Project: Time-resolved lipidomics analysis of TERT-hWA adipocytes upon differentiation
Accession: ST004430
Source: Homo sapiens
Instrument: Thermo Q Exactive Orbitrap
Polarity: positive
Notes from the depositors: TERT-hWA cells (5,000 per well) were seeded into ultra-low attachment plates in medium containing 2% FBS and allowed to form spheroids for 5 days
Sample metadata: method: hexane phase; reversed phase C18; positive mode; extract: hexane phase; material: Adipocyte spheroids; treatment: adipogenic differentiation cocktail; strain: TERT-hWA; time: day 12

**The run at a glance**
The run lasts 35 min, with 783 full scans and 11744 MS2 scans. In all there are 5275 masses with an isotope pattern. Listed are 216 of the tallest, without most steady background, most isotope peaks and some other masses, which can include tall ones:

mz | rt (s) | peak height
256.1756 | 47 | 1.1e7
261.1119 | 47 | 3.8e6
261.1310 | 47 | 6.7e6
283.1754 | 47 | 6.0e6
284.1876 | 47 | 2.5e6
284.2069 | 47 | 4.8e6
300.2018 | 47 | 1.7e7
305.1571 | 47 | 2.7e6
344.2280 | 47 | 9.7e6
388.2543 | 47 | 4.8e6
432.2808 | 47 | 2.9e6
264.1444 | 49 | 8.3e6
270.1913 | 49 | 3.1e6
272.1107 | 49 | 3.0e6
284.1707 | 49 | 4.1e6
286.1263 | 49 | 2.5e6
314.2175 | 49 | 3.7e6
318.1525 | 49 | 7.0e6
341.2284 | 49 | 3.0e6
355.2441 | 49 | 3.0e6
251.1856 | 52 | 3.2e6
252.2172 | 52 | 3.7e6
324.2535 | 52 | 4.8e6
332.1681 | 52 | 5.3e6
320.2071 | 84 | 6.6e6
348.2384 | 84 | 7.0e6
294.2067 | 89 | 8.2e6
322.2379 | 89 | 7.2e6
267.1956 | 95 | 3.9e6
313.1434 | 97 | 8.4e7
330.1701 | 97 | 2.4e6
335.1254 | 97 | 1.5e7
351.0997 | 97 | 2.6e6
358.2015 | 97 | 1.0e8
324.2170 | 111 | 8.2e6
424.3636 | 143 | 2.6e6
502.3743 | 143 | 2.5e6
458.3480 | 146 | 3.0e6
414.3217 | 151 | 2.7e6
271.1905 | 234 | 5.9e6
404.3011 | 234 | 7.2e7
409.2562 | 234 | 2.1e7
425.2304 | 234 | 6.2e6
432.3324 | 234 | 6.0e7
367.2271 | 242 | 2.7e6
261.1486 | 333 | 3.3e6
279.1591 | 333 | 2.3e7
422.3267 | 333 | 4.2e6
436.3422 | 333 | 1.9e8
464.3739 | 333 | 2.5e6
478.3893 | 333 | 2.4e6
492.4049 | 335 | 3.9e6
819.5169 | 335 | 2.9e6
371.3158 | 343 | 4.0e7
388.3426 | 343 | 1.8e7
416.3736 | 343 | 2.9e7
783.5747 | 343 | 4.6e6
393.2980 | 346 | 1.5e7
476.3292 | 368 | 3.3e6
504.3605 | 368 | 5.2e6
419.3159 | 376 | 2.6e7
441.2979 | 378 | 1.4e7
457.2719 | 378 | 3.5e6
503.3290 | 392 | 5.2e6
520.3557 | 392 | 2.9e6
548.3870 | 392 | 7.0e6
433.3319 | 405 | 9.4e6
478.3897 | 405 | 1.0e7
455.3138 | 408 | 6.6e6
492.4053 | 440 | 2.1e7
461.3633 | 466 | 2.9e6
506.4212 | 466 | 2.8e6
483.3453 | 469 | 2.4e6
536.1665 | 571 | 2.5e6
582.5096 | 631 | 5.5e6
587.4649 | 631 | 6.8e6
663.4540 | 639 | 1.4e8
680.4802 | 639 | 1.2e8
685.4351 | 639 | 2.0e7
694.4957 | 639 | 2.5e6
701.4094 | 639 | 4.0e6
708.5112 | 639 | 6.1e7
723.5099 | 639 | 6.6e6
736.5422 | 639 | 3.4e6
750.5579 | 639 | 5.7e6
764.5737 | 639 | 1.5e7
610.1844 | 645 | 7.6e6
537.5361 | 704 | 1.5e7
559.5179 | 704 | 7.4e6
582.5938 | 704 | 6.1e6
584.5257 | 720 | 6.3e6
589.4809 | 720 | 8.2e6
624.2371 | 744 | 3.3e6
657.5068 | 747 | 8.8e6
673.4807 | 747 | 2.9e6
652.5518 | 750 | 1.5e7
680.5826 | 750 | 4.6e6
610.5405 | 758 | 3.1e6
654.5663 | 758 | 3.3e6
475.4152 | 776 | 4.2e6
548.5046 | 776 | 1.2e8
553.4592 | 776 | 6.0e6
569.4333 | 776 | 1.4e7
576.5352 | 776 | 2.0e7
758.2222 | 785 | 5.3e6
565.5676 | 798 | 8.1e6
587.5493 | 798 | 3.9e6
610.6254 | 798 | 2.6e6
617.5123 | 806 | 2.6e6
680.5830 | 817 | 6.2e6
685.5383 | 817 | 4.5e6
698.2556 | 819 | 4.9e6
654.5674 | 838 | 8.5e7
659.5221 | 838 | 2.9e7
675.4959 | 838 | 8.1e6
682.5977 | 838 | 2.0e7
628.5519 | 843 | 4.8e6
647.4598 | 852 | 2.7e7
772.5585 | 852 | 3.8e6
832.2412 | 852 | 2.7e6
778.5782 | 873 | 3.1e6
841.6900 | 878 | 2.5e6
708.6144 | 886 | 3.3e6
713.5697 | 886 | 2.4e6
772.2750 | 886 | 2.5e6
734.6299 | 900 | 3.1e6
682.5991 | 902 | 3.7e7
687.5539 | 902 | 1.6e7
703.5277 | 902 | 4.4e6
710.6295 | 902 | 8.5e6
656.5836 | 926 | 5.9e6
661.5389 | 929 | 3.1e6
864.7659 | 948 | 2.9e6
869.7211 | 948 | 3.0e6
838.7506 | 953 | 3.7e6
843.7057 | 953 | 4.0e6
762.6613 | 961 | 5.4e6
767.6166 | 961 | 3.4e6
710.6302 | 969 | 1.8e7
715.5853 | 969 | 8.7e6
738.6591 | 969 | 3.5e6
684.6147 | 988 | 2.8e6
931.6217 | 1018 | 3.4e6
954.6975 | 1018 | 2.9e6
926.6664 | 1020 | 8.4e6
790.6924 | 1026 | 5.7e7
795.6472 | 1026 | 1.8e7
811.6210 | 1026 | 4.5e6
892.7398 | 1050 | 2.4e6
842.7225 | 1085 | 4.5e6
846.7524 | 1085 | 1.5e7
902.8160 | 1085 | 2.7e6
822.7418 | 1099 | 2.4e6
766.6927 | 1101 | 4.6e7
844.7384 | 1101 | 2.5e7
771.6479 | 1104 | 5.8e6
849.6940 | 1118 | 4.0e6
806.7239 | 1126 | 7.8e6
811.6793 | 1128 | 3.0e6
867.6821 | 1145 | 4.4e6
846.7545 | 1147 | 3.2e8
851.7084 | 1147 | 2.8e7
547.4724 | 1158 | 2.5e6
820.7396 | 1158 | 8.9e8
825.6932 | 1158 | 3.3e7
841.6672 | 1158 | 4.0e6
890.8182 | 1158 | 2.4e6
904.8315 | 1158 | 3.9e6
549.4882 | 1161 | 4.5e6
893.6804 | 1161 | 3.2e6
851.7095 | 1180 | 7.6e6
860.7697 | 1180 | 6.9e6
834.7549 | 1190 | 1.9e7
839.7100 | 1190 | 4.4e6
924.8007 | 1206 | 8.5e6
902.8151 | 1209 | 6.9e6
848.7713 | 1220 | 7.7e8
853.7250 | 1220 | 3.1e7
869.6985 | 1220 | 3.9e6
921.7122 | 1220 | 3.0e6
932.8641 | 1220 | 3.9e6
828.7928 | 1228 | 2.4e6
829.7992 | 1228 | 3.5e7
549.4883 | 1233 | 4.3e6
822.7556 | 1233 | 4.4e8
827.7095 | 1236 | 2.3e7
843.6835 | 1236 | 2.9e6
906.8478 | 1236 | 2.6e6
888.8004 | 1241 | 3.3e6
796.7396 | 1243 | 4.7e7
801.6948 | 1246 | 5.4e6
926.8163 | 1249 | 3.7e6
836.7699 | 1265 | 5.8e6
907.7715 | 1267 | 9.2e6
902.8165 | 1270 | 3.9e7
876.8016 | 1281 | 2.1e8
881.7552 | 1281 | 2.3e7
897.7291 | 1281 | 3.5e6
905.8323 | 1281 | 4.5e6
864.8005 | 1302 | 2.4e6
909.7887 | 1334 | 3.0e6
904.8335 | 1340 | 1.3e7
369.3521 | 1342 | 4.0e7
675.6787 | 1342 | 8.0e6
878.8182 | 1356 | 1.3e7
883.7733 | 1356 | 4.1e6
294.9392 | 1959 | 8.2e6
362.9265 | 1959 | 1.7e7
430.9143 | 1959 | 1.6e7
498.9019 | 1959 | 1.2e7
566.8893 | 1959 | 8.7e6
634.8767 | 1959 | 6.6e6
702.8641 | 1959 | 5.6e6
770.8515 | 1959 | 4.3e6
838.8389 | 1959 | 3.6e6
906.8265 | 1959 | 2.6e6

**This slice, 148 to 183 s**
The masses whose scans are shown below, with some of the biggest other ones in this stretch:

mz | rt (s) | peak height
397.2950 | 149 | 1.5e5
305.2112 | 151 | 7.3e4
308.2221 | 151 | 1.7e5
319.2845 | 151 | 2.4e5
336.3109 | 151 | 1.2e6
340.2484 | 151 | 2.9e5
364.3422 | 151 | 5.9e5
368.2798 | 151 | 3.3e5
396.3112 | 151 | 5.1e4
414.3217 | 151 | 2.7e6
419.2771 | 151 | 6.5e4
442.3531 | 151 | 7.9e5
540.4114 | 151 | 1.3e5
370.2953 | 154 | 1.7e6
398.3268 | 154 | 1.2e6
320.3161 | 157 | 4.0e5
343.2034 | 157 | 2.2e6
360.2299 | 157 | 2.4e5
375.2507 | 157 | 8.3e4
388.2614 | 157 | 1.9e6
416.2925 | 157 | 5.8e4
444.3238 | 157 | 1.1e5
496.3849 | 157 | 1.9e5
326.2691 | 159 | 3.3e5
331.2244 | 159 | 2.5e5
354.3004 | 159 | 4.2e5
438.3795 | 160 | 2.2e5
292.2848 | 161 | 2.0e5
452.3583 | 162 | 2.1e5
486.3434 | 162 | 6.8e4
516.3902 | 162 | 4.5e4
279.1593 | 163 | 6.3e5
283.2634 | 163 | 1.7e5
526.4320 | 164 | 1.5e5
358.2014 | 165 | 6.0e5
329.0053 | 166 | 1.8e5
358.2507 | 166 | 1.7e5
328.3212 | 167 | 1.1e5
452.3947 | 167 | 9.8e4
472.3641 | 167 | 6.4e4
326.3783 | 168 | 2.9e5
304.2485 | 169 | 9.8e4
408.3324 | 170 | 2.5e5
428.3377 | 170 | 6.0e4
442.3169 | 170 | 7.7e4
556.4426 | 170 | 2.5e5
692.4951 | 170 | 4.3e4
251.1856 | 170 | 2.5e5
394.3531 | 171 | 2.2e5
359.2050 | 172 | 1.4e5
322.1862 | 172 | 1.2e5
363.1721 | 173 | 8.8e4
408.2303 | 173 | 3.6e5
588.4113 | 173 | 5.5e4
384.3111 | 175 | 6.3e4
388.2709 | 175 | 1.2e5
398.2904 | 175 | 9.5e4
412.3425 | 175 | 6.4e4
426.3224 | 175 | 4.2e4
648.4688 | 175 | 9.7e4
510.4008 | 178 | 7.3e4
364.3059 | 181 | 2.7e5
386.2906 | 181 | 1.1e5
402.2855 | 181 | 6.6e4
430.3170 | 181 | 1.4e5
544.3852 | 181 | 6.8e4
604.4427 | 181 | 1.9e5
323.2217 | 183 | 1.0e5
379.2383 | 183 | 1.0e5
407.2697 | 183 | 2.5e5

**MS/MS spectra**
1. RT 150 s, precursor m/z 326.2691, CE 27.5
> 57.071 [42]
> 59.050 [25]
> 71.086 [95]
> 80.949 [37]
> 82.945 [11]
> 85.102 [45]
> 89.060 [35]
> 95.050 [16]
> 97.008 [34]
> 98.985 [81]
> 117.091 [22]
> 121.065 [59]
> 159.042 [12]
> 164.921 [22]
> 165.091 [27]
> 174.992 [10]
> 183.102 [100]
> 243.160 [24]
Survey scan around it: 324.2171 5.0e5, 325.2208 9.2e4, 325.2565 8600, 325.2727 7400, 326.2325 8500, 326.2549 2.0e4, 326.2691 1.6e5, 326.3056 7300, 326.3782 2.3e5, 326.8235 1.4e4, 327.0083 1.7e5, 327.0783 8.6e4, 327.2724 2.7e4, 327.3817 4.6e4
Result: Likely formula C19H32O3 ([M+NH4]+, ion C19H36NO3+).
Fragment ions:
  183.102: C10H15O3+ loss of C9H21N
  165.091: C10H13O2+
  121.065: C8H9O+
  117.091: C6H13O2+
  95.050: C6H7O+
  85.102: C6H13+
  71.086: C5H11+
  59.050: C3H7O+
  57.071: C4H9+
Structure candidates for C19H32O3 [M+NH4]+, most likely first:
  2-[2-[4-(2-methyloctan-2-yl)phenoxy]ethoxy]ethanol, CCCCCCC(C)(C)c1ccc(OCCOCCO)cc1: 15%
  2-[2-(4-nonylphenoxy)ethoxy]ethanol, CCCCCCCCCc1ccc(OCCOCCO)cc1: 7%
  2-[2-(4-nonan-2-ylphenoxy)ethoxy]ethanol, CCCCCCCC(C)c1ccc(OCCOCCO)cc1: 3%
  not listed: 75%

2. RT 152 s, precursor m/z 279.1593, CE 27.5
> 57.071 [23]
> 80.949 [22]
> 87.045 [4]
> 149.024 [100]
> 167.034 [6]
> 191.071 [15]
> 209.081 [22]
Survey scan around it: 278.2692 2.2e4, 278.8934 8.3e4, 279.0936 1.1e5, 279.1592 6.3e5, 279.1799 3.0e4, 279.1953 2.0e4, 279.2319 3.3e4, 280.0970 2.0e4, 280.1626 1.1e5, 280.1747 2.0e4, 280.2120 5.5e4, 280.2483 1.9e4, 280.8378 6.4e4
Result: Likely formula C16H22O4 ([M+H]+, ion C16H23O4+). Class: Benzene and substituted derivatives.
Fragment ions:
  209.081: C11H13O4+ loss of C5H10
  191.071: C11H11O3+ loss of C5H12O
  167.034: C8H7O4+ loss of C8H16
  149.024: C8H5O3+ loss of C8H18O
  87.045: C4H7O2+ loss of C12H16O2
  57.071: C4H9+
Structure candidates for C16H22O4 [M+H]+, most likely first:
  2-O-pentan-2-yl 1-O-propyl benzene-1,2-dicarboxylate, CCCOC(=O)c1ccccc1C(=O)OC(C)CCC: 6%
  Dibutyl phthalate, CCCCOC(=O)c1ccccc1C(=O)OCCCC: 4%
  Diisobutyl phthalate, CC(C)COC(=O)c1ccccc1C(=O)OCC(C)C: 3%
  not listed: 87%

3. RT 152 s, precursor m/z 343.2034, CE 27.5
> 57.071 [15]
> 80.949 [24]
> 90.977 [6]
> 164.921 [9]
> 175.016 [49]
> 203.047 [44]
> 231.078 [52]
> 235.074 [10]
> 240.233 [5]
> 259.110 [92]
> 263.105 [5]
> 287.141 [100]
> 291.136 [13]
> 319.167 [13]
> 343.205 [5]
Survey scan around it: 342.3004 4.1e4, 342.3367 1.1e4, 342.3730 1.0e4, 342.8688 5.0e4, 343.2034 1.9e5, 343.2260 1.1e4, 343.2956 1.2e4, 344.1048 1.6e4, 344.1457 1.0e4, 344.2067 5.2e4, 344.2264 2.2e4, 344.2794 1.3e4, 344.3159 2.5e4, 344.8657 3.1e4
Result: Likely formula C18H31O4P ([M+H]+, ion C18H32O4P+).
Fragment ions:
  343.205: C18H32O4P+ (precursor)
  287.141: C14H24O4P+ loss of C4H8
  259.110: C12H20O4P+ loss of C6H12
  231.078: C10H16O4P+ loss of C8H16
  203.047: C8H12O4P+ loss of C10H20
  175.016: C6H8O4P+ loss of C12H24
  57.071: C4H9+
Structure candidates for C18H31O4P [M+H]+, most likely first:
  (2,4-ditert-butylphenyl) diethyl phosphate, CCOP(=O)(OCC)Oc1ccc(C(C)(C)C)cc1C(C)(C)C: 33%
  2,6-ditert-butyl-4-diethoxyphosphorylphenol, CCOP(=O)(OCC)c1cc(C(C)(C)C)c(O)c(C(C)(C)C)c1: 13%
  not listed: 54%

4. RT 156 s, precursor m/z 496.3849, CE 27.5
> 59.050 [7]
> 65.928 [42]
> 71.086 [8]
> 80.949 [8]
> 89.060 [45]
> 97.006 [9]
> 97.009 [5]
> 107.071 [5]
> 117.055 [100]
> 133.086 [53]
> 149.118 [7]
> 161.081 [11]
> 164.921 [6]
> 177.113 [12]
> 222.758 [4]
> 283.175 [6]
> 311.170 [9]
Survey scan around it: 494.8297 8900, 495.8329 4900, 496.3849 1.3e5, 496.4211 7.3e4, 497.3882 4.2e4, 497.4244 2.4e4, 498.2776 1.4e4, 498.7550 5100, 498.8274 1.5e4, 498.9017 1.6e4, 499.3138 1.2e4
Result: Likely formula C25H50O8 ([M+NH4]+, ion C25H54NO8+). Class: Carboxylic acids and derivatives.
Fragment ions:
  177.113: C8H17O4+
  161.081: C7H13O4+
  149.118: C7H17O3+
  133.086: C6H13O3+
  117.055: C5H9O3+
  107.071: C4H11O3+
  89.060: C4H9O2+
  71.086: C5H11+
  59.050: C3H7O+
Structure candidates for C25H50O8 [M+NH4]+, most likely first:
  CCCCCCCCCCCCOCCOCCOCCOCCOCCOCC(=O)OC: 51%
  not listed: 49%

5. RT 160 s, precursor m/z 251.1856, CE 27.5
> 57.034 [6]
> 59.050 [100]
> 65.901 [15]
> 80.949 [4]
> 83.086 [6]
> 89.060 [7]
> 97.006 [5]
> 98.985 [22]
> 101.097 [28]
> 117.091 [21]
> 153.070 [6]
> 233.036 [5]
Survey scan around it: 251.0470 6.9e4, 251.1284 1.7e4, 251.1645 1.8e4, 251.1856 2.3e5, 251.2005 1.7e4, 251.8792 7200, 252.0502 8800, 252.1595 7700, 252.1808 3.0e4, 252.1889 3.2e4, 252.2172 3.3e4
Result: Likely formula C12H26O5 ([M+H]+, ion C12H27O5+). Class: Organooxygen compounds.
Fragment ions:
  117.091: C6H13O2+ loss of C6H14O3
  101.097: C6H13O+ loss of C6H14O4
  89.060: C4H9O2+ loss of C8H18O3
  83.086: C6H11+
  59.050: C3H7O+ loss of C9H20O4
  57.034: C3H5O+
Structure candidates for C12H26O5 [M+H]+, most likely first:
  Tetrapropylene glycol, CC(O)COC(C)COC(C)COC(C)CO: 31%
  1-[2-[2-(2-hydroxypropoxy)propoxy]propoxy]propan-2-ol, CC(O)COCC(C)OCC(C)OCC(C)O: 6%
  3-[3-[3-(3-hydroxypropoxy)propoxy]propoxy]propan-1-ol, OCCCOCCCOCCCOCCCO: 5%
  CC(O)COC(C)COCC(C)OCC(C)O: 3%
  not listed: 55%

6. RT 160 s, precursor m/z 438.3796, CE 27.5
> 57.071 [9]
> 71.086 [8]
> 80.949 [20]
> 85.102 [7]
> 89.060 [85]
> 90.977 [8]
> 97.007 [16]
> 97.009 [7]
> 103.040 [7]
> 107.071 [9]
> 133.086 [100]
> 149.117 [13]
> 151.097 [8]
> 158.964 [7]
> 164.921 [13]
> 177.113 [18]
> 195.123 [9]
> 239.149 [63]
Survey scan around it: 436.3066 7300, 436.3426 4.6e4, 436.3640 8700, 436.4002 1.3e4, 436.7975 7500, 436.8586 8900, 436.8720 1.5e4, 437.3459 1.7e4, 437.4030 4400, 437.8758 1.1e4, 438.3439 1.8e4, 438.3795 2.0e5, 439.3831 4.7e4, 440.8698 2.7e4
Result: Likely formula C23H48O6 ([M+NH4]+, ion C23H52NO6+). Class: Organooxygen compounds.
Fragment ions:
  239.149: C10H23O6+ loss of C13H29N
  195.123: C8H19O5+
  151.097: C6H15O4+
  149.117: C7H17O3+
  107.071: C4H11O3+
  103.040: C4H7O3+
  85.102: C6H13+
  71.086: C5H11+
  57.071: C4H9+

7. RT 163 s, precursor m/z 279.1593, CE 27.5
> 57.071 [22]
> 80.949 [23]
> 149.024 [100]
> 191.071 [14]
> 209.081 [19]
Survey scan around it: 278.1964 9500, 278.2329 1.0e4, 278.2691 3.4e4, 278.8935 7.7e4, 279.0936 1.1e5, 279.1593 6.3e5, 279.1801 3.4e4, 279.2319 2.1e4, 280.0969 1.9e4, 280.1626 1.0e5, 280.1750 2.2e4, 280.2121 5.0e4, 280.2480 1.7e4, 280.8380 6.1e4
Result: Likely formula C16H22O4 ([M+H]+, ion C16H23O4+). Class: Benzene and substituted derivatives.
Fragment ions:
  209.081: C11H13O4+ loss of C5H10
  191.071: C11H11O3+ loss of C5H12O
  149.024: C8H5O3+ loss of C8H18O
  57.071: C4H9+
Structure candidates for C16H22O4 [M+H]+, most likely first:
  2-O-pentan-2-yl 1-O-propyl benzene-1,2-dicarboxylate, CCCOC(=O)c1ccccc1C(=O)OC(C)CCC: 6%
  Dibutyl phthalate, CCCCOC(=O)c1ccccc1C(=O)OCCCC: 4%
  Diisobutyl phthalate, CC(C)COC(=O)c1ccccc1C(=O)OCC(C)C: 3%
  not listed: 87%

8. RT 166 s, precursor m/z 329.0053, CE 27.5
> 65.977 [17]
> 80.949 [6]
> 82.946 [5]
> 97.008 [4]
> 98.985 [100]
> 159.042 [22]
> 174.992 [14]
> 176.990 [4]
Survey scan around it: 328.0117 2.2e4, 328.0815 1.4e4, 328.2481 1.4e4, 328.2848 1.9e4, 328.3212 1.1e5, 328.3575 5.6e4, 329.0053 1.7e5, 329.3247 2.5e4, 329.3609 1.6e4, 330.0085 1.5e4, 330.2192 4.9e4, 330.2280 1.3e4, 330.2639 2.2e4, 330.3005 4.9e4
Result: Ion formula probably C9H19Cl3O4P+. The selected precursor is its M+2 isotope peak.

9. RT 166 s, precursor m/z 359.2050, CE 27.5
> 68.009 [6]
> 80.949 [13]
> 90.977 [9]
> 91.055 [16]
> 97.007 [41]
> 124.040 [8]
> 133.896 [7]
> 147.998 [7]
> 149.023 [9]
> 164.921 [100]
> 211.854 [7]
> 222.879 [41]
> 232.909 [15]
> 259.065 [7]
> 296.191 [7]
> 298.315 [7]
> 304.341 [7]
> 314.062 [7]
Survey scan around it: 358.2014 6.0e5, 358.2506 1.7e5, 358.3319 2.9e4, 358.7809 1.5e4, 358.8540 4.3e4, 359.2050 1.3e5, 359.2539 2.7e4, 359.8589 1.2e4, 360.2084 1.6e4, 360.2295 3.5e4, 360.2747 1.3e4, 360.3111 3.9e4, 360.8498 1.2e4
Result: Ion formula probably C21H28NO4+. The selected precursor is its M+1 isotope peak.

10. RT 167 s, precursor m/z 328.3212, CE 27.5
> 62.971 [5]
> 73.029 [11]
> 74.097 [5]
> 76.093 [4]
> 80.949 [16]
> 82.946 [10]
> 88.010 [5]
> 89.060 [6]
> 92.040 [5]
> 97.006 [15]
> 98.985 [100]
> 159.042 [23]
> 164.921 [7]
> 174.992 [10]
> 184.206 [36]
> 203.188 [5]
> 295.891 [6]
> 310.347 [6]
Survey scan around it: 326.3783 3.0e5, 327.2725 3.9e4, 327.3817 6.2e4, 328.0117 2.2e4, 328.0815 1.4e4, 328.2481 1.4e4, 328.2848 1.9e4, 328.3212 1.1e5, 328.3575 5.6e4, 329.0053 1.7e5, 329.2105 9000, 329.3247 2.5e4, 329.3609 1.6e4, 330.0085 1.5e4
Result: Low-mass fragments fit 89.060 C4H9O2+, 73.029 C3H5O2+. The spectrum may be mixed.

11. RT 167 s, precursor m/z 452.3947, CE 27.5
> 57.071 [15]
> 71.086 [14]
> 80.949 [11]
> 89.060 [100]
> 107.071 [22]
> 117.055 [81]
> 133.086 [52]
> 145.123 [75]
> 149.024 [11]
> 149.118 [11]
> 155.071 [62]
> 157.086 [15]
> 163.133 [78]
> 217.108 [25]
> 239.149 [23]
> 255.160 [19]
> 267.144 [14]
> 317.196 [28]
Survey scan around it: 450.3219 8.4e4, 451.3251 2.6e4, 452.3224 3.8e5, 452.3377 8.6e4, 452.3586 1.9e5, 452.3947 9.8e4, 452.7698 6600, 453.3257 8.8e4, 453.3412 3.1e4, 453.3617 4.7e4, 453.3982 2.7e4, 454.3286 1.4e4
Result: Likely formula C24H50O6 ([M+NH4]+, ion C24H54NO6+). A better scan would help confirm this. The spectrum may be mixed.
Fragment ions:
  239.149: C10H23O6+
  163.133: C8H19O3+
  157.086: C8H13O3+
  155.071: C8H11O3+
  149.118: C7H17O3+
  145.123: C8H17O2+
  117.055: C5H9O3+
  107.071: C4H11O3+
  71.086: C5H11+
  57.071: C4H9+
Structure candidates for C24H50O6 [M+NH4]+, most likely first:
  CCCCCCCCCCCCCCOCCOCCOCCOCCOCCO: 21%
  CCCCCCCCCCOCCOCCOCCOCCOCCOCCCC: 6%
  not listed: 73%

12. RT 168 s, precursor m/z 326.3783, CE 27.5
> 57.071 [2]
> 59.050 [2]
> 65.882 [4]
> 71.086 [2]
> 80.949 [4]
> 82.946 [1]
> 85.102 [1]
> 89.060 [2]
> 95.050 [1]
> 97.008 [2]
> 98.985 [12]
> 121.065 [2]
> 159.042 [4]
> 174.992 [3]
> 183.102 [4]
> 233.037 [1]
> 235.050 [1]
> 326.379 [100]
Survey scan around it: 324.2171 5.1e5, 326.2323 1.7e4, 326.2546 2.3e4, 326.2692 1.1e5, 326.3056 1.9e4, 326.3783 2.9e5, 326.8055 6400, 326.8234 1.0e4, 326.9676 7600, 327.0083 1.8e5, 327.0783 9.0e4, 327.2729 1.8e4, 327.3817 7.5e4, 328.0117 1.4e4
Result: Ion formula probably C22H48N+. This spectrum alone may not be enough to confirm it.

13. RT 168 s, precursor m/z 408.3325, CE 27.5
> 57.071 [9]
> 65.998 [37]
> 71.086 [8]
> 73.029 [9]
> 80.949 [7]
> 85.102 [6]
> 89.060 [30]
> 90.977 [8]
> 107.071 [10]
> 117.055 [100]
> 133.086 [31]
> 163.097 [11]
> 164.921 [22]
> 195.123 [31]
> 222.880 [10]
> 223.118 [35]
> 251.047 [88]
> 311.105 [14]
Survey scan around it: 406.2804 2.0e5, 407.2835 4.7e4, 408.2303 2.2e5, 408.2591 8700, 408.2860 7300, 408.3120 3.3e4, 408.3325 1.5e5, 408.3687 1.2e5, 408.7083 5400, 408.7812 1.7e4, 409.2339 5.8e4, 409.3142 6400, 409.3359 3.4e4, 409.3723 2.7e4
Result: Ion formula probably C21H46NO6+. Class: Carboxylic acids and derivatives. The spectrum may be mixed.
Fragment ions:
  223.118: C9H19O6+ loss of C12H27N
  195.123: C8H19O5+
  163.097: C7H15O4+
  117.055: C5H9O3+
  107.071: C4H11O3+
  85.102: C6H13+
  73.029: C3H5O2+
  71.086: C5H11+
  57.071: C4H9+

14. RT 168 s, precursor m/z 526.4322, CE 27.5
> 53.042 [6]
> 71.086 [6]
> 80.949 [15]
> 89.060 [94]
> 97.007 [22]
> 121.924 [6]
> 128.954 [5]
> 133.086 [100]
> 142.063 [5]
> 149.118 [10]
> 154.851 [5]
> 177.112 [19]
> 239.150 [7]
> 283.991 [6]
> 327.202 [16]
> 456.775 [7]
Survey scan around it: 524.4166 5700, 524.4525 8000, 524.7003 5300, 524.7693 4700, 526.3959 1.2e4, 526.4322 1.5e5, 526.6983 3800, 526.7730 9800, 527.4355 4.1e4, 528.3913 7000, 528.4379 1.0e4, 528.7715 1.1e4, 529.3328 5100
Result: Likely formula C27H56O8 ([M+NH4]+, ion C27H60NO8+).
Fragment ions:
  327.202: C14H31O8+ loss of C13H29N
  239.150: C10H23O6+
  149.118: C7H17O3+
  71.086: C5H11+
Structure candidates for C27H56O8 [M+NH4]+, most likely first:
  CCCCCCCCCCCCCOCCOCCOCCOCCOCCOCCOCCO: 27%
  CC(C)CCCCCCCCCCOCCOCCOCCOCCOCCOCCOCCO: 7%
  CCCCCCCCCCCC(C)OCCOCCOCCOCCOCCOCCOCCO (in silico): 4%
  not listed: 62%

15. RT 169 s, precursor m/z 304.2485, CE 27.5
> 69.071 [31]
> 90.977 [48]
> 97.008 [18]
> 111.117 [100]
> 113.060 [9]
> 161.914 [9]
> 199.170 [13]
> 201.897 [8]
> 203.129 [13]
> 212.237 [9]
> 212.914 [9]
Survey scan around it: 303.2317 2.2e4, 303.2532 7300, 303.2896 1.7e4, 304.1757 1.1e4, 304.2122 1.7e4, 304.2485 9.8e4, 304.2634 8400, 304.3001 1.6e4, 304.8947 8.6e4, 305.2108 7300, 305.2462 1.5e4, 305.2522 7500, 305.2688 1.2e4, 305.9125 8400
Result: Likely 2,2,4-Trimethyl-1,3-pentadienol diisobutyrate, CC(C)C(=O)OCC(C)(C)C(OC(=O)C(C)C)C(C)C (C16H30O4, [M+NH4]+). Class: Carboxylic acids and derivatives.
Fragment ions:
  212.237: C14H30N+ loss of C2H4O4
  203.129: C10H19O4+ loss of C6H15N
  199.170: C12H23O2+ loss of C4H11NO2
  113.060: C6H9O2+
  111.117: C8H15+ loss of C8H19NO4
  69.071: C5H9+
Structure candidates for C16H30O4 [M+NH4]+, most likely first:
  2,2,4-Trimethyl-1,3-pentadienol diisobutyrate, CC(C)C(=O)OCC(C)(C)C(OC(=O)C(C)C)C(C)C: 84%
  (3-butanoyloxy-2,2,4-trimethylpentyl) butanoate, CCCC(=O)OCC(C)(C)C(OC(=O)CCC)C(C)C: 4%
  not listed: 12%

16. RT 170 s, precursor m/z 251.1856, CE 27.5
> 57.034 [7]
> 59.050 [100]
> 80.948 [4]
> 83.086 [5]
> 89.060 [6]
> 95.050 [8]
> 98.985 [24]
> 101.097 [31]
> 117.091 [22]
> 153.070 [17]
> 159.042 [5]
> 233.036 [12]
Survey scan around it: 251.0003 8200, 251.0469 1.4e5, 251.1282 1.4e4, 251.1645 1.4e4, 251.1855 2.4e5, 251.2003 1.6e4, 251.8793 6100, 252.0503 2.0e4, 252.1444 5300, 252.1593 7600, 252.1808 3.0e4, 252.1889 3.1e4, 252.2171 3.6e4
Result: Likely formula C12H26O5 ([M+H]+, ion C12H27O5+). Class: Organooxygen compounds.
Fragment ions:
  117.091: C6H13O2+ loss of C6H14O3
  101.097: C6H13O+ loss of C6H14O4
  95.050: C6H7O+
  89.060: C4H9O2+ loss of C8H18O3
  83.086: C6H11+
  59.050: C3H7O+ loss of C9H20O4
  57.034: C3H5O+
Structure candidates for C12H26O5 [M+H]+, most likely first:
  Tetrapropylene glycol, CC(O)COC(C)COC(C)COC(C)CO: 31%
  1-[2-[2-(2-hydroxypropoxy)propoxy]propoxy]propan-2-ol, CC(O)COCC(C)OCC(C)OCC(C)O: 6%
  3-[3-[3-(3-hydroxypropoxy)propoxy]propoxy]propan-1-ol, OCCCOCCCOCCCOCCCO: 5%
  CC(O)COC(C)COCC(C)OCC(C)O: 3%
  not listed: 55%

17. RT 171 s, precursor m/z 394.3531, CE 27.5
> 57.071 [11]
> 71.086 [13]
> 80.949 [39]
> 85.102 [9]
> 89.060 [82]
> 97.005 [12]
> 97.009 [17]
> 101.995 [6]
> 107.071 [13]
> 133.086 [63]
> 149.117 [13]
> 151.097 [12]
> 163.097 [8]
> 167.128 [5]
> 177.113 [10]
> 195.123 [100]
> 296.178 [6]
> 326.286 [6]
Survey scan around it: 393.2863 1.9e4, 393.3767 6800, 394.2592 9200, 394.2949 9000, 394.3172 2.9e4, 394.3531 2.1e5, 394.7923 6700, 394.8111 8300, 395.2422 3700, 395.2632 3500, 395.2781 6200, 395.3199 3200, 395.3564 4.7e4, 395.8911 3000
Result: Likely formula C21H44O5 ([M+NH4]+, ion C21H48NO5+).
Fragment ions:
  195.123: C8H19O5+ loss of C13H29N
  163.097: C7H15O4+
  151.097: C6H15O4+
  149.117: C7H17O3+
  107.071: C4H11O3+
  85.102: C6H13+
  71.086: C5H11+
  57.071: C4H9+

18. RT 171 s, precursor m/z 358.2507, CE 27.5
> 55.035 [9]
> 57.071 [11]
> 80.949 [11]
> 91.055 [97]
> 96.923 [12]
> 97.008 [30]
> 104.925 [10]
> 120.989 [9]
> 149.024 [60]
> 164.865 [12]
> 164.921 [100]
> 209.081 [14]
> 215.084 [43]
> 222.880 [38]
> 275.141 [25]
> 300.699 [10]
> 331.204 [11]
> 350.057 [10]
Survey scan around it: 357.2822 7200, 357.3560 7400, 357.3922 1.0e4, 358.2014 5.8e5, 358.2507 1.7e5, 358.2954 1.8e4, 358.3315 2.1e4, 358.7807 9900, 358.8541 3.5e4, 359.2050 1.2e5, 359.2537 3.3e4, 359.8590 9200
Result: Low-mass fragments fit 91.055 C7H7+, 57.071 C4H9+. Commonly read as 91.055 (benzyl or tropylium), though other structures fit. The spectrum may be mixed.

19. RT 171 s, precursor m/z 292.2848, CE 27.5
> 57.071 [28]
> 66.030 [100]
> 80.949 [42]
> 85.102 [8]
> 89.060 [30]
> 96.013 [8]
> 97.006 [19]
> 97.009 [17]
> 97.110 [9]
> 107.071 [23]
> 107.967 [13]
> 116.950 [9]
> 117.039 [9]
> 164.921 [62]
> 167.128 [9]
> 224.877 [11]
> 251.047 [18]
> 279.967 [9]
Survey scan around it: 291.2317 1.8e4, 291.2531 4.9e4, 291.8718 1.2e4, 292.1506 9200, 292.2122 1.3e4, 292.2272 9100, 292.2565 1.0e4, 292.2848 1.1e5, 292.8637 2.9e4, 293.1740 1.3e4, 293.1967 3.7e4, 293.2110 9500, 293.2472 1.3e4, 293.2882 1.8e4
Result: Ion formula C16H38NO3+; adduct and structure open. A better scan would help confirm this. Much of the strong signal is not assigned to this ion.

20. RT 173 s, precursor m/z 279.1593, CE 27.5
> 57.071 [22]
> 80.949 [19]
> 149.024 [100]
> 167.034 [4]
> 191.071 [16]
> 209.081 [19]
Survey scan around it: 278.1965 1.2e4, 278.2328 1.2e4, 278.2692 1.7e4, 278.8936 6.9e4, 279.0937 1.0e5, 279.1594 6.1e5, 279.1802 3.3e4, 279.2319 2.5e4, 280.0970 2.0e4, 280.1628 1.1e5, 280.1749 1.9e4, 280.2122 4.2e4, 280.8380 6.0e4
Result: Likely formula C16H22O4 ([M+H]+, ion C16H23O4+). Class: Benzene and substituted derivatives.
Fragment ions:
  209.081: C11H13O4+ loss of C5H10
  191.071: C11H11O3+ loss of C5H12O
  167.034: C8H7O4+ loss of C8H16
  149.024: C8H5O3+ loss of C8H18O
  57.071: C4H9+
Structure candidates for C16H22O4 [M+H]+, most likely first:
  2-O-pentan-2-yl 1-O-propyl benzene-1,2-dicarboxylate, CCCOC(=O)c1ccccc1C(=O)OC(C)CCC: 6%
  Dibutyl phthalate, CCCCOC(=O)c1ccccc1C(=O)OCCCC: 4%
  Diisobutyl phthalate, CC(C)COC(=O)c1ccccc1C(=O)OCC(C)C: 3%
  not listed: 87%

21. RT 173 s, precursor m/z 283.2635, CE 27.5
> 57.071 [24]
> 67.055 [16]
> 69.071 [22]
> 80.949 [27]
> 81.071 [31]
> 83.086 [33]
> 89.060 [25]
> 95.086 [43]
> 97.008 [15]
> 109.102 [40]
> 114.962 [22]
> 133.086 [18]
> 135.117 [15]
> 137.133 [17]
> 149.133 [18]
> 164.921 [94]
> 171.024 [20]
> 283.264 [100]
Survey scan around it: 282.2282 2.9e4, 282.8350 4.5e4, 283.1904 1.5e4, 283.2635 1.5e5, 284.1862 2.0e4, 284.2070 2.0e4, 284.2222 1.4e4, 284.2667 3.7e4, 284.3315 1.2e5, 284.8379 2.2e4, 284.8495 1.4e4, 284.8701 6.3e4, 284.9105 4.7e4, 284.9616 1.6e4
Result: Likely formula C18H34O2 ([M+H]+, ion C18H35O2+).
Fragment ions:
  283.264: C18H35O2+ (precursor)
  149.133: C11H17+
  137.133: C10H17+ loss of C8H18O2
  135.117: C10H15+
  109.102: C8H13+ loss of C10H22O2
  95.086: C7H11+ loss of C11H24O2
  83.086: C6H11+
  81.071: C6H9+
  69.071: C5H9+
  67.055: C5H7+
  57.071: C4H9+

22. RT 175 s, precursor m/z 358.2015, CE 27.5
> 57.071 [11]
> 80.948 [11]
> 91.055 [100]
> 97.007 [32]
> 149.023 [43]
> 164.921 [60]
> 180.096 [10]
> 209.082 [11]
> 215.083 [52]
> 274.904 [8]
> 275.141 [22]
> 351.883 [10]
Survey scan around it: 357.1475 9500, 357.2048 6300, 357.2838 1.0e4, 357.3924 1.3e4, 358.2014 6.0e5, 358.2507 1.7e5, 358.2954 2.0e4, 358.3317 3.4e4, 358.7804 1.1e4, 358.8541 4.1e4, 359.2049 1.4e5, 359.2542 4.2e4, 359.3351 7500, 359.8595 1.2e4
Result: Ion formula probably C21H28NO4+. This spectrum alone may not be enough to confirm it.

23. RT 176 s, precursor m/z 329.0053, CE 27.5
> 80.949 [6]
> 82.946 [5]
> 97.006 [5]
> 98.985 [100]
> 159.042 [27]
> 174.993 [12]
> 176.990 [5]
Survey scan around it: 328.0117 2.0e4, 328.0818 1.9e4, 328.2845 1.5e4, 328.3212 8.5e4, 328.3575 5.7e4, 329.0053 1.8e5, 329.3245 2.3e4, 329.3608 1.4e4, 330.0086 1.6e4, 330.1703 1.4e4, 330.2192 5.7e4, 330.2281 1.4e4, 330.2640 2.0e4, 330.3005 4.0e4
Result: Ion formula probably C9H19Cl3O4P+. The selected precursor is its M+2 isotope peak.

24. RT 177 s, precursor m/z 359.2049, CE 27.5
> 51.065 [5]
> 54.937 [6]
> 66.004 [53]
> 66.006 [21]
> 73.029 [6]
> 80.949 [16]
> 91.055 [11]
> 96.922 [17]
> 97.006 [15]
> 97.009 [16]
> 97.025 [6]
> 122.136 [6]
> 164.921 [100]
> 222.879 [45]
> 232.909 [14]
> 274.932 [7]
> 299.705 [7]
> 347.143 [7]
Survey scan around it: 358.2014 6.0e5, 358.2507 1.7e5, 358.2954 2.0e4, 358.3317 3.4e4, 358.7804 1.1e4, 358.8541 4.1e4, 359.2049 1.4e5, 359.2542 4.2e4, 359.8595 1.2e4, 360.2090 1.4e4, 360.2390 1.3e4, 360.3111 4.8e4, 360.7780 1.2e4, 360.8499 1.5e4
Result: Low-mass fragments fit 91.055 C7H7+, 73.029 C3H5O2+.

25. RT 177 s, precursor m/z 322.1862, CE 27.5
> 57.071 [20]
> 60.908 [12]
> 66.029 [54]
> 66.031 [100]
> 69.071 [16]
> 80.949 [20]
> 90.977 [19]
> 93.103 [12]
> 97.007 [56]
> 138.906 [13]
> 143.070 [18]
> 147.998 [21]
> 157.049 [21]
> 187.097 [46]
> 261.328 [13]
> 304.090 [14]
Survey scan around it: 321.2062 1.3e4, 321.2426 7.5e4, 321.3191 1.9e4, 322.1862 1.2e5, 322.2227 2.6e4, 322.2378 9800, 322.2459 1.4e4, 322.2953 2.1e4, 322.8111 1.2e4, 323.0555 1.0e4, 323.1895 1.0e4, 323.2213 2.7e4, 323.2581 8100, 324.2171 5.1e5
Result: Low-mass fragments fit 69.071 C5H9+, 57.071 C4H9+.

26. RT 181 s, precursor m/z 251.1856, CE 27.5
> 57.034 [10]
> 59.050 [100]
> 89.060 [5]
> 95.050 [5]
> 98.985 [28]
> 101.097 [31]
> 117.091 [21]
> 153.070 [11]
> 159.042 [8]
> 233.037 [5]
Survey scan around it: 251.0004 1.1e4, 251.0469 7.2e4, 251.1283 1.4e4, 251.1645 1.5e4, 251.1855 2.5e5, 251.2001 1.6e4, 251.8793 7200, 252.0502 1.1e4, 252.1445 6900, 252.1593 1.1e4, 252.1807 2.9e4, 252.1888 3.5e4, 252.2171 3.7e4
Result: Likely formula C12H26O5 ([M+H]+, ion C12H27O5+). Class: Organooxygen compounds.
Fragment ions:
  117.091: C6H13O2+ loss of C6H14O3
  101.097: C6H13O+ loss of C6H14O4
  95.050: C6H7O+
  89.060: C4H9O2+ loss of C8H18O3
  59.050: C3H7O+ loss of C9H20O4
  57.034: C3H5O+
Structure candidates for C12H26O5 [M+H]+, most likely first:
  Tetrapropylene glycol, CC(O)COC(C)COC(C)COC(C)CO: 31%
  1-[2-[2-(2-hydroxypropoxy)propoxy]propoxy]propan-2-ol, CC(O)COCC(C)OCC(C)OCC(C)O: 6%
  3-[3-[3-(3-hydroxypropoxy)propoxy]propoxy]propan-1-ol, OCCCOCCCOCCCOCCCO: 5%
  CC(O)COC(C)COCC(C)OCC(C)O: 3%
  not listed: 55%

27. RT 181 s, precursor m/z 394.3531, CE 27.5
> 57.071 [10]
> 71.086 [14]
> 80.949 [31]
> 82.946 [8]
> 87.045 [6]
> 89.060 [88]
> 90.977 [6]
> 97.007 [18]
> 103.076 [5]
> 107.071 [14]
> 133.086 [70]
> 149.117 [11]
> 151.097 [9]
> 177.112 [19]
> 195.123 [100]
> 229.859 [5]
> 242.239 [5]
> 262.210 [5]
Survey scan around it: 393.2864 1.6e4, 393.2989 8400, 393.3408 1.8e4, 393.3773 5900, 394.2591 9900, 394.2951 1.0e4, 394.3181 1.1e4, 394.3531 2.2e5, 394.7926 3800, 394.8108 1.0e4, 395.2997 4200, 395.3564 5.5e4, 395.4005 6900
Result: Likely formula C21H44O5 ([M+NH4]+, ion C21H48NO5+). Class: Organooxygen compounds.
Fragment ions:
  195.123: C8H19O5+ loss of C13H29N
  151.097: C6H15O4+
  149.117: C7H17O3+
  107.071: C4H11O3+
  103.076: C5H11O2+
  87.045: C4H7O2+
  71.086: C5H11+
  57.071: C4H9+

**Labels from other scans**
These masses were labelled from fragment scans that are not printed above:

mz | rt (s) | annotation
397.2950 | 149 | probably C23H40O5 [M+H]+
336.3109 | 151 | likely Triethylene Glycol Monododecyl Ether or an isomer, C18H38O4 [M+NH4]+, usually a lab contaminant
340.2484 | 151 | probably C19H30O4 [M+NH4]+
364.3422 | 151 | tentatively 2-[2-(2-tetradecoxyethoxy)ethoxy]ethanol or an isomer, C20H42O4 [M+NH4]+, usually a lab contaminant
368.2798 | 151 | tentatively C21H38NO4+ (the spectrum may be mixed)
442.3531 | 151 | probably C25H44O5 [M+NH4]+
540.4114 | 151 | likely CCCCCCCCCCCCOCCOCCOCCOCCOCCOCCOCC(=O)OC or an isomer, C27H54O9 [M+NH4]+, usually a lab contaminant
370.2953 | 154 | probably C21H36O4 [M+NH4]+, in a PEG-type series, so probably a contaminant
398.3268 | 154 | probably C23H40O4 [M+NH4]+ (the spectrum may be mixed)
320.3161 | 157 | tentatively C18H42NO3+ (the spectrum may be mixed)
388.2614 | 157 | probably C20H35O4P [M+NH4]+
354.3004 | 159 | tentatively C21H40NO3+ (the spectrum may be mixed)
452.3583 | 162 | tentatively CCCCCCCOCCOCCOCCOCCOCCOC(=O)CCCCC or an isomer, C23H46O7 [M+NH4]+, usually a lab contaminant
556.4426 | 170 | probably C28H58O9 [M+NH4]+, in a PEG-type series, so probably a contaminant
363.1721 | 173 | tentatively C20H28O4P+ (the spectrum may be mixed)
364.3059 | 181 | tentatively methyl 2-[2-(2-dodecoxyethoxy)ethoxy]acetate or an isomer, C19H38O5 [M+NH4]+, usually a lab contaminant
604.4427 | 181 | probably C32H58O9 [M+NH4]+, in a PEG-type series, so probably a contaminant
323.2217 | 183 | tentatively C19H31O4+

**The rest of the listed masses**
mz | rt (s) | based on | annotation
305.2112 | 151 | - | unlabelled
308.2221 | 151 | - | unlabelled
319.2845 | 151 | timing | probably [M+H]+ of the molecule that gives 336.3109 (likely Triethylene Glycol Monododecyl Ether or an isomer), usually a lab contaminant
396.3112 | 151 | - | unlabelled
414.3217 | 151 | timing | probably [M+NH4]+ of the molecule that gives 397.2950 (C23H40O5)
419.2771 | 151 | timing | probably [M+Na]+ of the molecule that gives 397.2950 (C23H40O5)
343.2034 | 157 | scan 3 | probably C18H31O4P [M+H]+
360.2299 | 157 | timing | probably [M+NH4]+ of the molecule that gives 343.2034 (C18H31O4P)
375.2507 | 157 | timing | probably [M+Na]+ of the molecule that gives 370.2953 (C21H36O4), in a PEG-type series, so probably a contaminant
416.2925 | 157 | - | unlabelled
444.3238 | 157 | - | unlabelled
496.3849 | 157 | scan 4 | probably C25H50O8 [M+NH4]+
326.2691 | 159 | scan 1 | probably C19H32O3 [M+NH4]+, in a PEG-type series, so probably a contaminant
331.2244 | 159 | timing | probably [M+Na]+ of the molecule that gives 326.2691 (C19H32O3), in a PEG-type series, so probably a contaminant
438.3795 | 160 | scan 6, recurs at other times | probably C23H48O6 [M+NH4]+ (perhaps background, or a peak's tail)
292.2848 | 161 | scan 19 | probably C16H38NO3+ (the spectrum may be mixed)
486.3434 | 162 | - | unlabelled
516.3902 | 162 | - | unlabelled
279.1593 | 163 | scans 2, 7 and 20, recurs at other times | probably C16H22O4 [M+H]+ (perhaps background, or a peak's tail)
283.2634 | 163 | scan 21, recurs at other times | probably C18H34O2 [M+H]+ (perhaps background, or a peak's tail)
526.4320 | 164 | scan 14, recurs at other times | probably C27H56O8 [M+NH4]+ (perhaps background, or a peak's tail)
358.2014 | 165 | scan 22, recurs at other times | tentatively C21H28NO4+ (perhaps background, or a peak's tail)
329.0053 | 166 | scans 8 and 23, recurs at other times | perhaps an isotope peak of C9H19Cl3O4P+ (perhaps background, or a peak's tail)
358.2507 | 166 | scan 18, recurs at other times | unlabelled (perhaps background, or a peak's tail)
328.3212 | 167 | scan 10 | unlabelled
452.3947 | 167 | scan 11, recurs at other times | probably C24H50O6 [M+NH4]+ (the spectrum may be mixed) (perhaps background, or a peak's tail)
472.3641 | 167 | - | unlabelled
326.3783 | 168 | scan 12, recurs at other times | tentatively C22H48N+ (perhaps background, or a peak's tail)
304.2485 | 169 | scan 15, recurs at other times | likely 2,2,4-Trimethyl-1,3-pentadienol diisobutyrate, C16H30O4 [M+NH4]+, usually a lab contaminant (perhaps background, or a peak's tail)
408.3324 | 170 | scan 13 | tentatively C21H46NO6+ (the spectrum may be mixed)
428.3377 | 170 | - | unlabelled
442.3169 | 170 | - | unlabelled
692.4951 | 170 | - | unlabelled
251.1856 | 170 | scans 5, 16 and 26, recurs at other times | probably C12H26O5 [M+H]+ (perhaps background, or a peak's tail)
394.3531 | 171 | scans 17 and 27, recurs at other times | probably C21H44O5 [M+NH4]+ (perhaps background, or a peak's tail)
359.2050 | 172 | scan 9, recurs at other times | perhaps an isotope peak of C21H28NO4+ (perhaps background, or a peak's tail)
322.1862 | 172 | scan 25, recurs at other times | unlabelled (perhaps background, or a peak's tail)
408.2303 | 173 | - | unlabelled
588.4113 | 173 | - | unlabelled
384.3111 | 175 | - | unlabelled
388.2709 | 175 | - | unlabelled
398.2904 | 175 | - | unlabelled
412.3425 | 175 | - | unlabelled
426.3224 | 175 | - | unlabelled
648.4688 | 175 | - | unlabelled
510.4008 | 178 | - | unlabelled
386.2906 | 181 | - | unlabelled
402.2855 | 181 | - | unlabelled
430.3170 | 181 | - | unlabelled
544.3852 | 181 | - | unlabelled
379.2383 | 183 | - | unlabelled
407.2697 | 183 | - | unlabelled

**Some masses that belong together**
- At 149 s, 3 masses probably come from one molecule, C23H40O5: 397.2950 [M+H]+, 419.2771 [M+Na]+ and 414.3217 [M+NH4]+.
- At 151 s, 2 masses probably come from one molecule, likely Triethylene Glycol Monododecyl Ether or an isomer (C18H38O4), usually a lab contaminant: 336.3109 [M+NH4]+ and 319.2845 [M+H]+.
- At 154 s, 2 masses probably come from one molecule, C21H36O4, in a PEG-type series, so probably a contaminant: 370.2953 [M+NH4]+ and 375.2507 [M+Na]+.
- At 157 s, 2 masses probably come from one molecule, C18H31O4P: 343.2034 [M+H]+ and 360.2299 [M+NH4]+.
- At 159 s, 2 masses probably come from one molecule, C19H32O3, in a PEG-type series, so probably a contaminant: 326.2691 [M+NH4]+ and 331.2244 [M+Na]+.